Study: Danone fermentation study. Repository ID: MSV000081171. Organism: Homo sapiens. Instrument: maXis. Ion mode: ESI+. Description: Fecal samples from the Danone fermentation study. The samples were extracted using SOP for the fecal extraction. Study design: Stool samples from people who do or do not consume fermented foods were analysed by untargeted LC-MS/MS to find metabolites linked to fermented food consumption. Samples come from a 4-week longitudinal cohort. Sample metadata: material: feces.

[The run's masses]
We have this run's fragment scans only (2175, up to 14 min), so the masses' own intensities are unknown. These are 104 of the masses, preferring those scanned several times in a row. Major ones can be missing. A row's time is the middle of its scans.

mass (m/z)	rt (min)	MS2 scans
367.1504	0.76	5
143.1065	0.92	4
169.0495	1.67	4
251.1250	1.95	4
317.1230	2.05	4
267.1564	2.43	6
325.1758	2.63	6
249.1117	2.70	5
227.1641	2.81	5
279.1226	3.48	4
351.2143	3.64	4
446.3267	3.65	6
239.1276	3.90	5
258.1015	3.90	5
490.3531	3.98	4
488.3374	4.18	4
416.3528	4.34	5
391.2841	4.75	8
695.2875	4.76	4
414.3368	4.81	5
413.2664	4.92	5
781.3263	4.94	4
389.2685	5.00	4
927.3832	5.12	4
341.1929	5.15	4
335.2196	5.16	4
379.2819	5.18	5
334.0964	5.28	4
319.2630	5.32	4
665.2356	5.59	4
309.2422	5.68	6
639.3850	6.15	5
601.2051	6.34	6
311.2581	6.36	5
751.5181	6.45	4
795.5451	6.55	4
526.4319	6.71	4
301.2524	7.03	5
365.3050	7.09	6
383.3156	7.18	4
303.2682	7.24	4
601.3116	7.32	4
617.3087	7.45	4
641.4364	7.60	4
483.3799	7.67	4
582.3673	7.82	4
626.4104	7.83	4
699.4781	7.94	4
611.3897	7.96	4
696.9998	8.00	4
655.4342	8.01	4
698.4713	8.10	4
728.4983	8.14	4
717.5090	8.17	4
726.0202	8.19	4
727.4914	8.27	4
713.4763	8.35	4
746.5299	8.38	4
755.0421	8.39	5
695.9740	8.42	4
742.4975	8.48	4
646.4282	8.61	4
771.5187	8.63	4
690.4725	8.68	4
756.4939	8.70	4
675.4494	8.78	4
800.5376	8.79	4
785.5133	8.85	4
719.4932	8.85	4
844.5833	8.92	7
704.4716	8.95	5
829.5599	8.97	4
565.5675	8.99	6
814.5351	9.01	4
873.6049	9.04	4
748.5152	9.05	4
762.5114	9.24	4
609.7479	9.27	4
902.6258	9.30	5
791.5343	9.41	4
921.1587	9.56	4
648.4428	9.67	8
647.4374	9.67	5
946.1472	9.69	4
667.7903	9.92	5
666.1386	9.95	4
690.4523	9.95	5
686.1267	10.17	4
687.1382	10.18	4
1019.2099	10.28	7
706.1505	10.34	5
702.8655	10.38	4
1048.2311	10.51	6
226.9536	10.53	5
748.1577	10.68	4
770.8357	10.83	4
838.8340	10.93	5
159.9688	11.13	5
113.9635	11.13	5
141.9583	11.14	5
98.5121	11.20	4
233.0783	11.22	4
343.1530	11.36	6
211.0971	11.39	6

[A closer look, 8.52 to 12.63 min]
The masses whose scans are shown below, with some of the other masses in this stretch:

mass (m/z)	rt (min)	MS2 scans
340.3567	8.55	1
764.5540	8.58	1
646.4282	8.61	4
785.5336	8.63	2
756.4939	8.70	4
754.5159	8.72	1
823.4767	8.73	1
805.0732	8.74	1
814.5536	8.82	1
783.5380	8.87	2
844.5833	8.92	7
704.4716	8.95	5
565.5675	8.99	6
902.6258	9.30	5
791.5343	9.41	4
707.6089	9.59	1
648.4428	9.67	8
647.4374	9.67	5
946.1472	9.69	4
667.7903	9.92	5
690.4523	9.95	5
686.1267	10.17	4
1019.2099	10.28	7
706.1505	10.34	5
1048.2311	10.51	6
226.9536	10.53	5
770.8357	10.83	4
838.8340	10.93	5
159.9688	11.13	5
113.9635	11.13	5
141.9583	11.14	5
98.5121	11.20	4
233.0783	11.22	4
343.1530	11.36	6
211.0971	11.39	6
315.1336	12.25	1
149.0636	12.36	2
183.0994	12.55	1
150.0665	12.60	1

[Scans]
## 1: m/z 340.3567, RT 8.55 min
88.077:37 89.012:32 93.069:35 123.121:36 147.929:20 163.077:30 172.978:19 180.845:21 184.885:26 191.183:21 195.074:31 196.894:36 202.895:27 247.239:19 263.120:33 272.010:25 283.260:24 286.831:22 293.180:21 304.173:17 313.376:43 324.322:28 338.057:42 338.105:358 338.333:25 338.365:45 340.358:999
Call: Best ion formula, uncertain: C22H46NO+. A better scan would help confirm this.

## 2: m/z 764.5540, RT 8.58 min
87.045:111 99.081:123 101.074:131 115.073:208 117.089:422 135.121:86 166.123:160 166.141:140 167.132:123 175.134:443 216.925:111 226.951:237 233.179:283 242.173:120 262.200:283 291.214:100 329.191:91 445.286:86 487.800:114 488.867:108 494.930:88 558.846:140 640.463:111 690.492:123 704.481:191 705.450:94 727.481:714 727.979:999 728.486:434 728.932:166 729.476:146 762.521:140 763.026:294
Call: Best ion formula, uncertain: C44H79NO7P+. A better scan would help confirm this.

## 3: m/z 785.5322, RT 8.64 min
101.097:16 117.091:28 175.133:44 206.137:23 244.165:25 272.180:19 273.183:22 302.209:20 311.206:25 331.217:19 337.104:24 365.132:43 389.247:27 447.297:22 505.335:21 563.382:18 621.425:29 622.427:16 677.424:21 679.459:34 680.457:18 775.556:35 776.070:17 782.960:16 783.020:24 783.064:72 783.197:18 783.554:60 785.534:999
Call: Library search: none. Formula: undetermined. Small ions: 117.091 C6H13O2+, 101.097 C6H13O+.

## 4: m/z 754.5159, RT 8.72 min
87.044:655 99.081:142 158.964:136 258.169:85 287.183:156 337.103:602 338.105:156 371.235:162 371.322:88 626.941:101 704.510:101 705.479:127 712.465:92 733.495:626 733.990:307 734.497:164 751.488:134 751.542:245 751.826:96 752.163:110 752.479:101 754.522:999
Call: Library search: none. Formula: undetermined. Small ions: 99.081 C6H11O+, 87.044 C4H7O2+.

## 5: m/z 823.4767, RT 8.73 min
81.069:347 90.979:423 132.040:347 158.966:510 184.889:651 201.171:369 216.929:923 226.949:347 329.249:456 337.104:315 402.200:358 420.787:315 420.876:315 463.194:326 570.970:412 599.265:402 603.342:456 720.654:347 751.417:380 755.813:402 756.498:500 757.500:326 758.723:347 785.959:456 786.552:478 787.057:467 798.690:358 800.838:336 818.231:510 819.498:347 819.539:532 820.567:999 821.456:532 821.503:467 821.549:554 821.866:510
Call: Best ion formula, uncertain: C42H72NaO14+. A better scan would help confirm this.

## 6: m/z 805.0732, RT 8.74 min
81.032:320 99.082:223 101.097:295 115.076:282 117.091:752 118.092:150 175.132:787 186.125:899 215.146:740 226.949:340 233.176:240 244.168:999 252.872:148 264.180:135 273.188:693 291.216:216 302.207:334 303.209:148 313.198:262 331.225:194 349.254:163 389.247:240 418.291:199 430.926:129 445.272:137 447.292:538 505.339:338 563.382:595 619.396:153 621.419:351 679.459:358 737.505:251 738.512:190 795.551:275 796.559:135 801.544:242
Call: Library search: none. Formula: undetermined. Small ions: 117.091 C6H13O2+, 115.076 C6H11O2+.

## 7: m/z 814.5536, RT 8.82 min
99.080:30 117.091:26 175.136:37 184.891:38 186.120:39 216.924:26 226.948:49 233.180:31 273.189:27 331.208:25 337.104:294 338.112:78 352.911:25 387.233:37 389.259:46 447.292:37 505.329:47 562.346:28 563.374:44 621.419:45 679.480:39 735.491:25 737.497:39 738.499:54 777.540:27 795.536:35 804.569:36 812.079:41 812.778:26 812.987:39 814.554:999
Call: A weak lead: PS 36:0, C42H82NO10P, [M+Na]+. A better scan would help confirm this. Estimated probability 0.53.
Fragment ions:
814.554: C42H82NNaO10P+ (precursor)
738.499: C39H74NNaO8P+
505.329: C26H50O7P+
331.208: C15H32NaO6+
175.136: C12H17N+•
117.091: C6H13O2+
99.080: C6H11O+

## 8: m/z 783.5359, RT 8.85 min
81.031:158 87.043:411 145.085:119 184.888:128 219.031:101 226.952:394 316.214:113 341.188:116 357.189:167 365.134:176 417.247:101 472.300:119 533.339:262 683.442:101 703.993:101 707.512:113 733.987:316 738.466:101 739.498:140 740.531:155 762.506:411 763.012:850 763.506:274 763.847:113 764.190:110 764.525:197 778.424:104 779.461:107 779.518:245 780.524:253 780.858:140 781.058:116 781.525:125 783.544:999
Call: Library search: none. Formula: undetermined. Neutral losses: HNCO to 740.531. Small ions: 87.043 C4H7O2+.

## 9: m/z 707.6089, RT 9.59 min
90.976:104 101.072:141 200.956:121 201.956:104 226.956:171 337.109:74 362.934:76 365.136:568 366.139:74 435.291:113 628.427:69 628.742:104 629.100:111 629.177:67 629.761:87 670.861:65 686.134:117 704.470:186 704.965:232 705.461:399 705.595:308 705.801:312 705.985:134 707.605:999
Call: Best ion formula, uncertain: C44H80N2NaO3+. Another ion of the same compound would help confirm this.

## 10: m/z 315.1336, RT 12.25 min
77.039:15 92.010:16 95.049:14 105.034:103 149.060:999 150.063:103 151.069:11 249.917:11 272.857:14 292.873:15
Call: Ion C17H19N2O4+; neutral C17H18N2O4, RDBE 10; structure open.
Fragment ions:
149.060: C9H9O2+
105.034: C7H5O+

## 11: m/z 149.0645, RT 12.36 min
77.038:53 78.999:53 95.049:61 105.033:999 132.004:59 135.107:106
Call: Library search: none. Formula: undetermined.

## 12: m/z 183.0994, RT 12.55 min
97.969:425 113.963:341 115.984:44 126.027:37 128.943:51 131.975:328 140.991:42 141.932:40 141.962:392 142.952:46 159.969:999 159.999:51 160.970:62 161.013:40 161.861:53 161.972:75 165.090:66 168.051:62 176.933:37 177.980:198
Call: Reads as inorganic or metal-containing ion. Estimated probability 0.80.

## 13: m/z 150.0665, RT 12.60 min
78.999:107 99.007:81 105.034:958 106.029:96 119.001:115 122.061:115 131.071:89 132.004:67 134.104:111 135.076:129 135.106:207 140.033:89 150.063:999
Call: Composition C7H8N3O+; not identified further. A better scan would help confirm this.

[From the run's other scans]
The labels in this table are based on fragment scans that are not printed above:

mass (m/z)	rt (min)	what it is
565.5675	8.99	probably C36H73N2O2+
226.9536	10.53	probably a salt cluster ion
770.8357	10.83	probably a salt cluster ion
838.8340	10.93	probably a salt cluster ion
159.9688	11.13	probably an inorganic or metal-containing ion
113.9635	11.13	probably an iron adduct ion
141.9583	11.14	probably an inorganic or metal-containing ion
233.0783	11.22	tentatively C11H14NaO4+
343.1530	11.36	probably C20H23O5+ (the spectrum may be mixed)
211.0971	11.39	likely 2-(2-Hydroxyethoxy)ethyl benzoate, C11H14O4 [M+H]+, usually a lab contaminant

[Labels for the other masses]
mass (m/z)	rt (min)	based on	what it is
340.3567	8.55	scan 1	tentatively C22H46NO+
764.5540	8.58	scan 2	tentatively C44H79NO7P+
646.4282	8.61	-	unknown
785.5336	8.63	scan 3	unknown
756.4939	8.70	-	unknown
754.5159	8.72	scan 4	unknown
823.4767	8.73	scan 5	tentatively C42H72NaO14+
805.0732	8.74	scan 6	unknown
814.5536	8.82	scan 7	tentatively PS 36:0, C42H82NO10P [M+Na]+
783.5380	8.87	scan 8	unknown
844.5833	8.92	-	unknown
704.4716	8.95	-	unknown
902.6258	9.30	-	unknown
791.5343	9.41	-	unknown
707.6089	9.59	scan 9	tentatively C44H80N2NaO3+
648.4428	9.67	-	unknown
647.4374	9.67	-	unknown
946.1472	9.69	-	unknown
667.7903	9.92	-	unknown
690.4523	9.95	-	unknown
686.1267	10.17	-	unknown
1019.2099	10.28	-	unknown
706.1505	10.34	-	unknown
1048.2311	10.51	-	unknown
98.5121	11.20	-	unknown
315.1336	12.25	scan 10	C17H19N2O4+
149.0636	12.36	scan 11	unknown
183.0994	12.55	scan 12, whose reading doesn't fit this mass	unknown
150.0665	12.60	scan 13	probably C7H8N3O+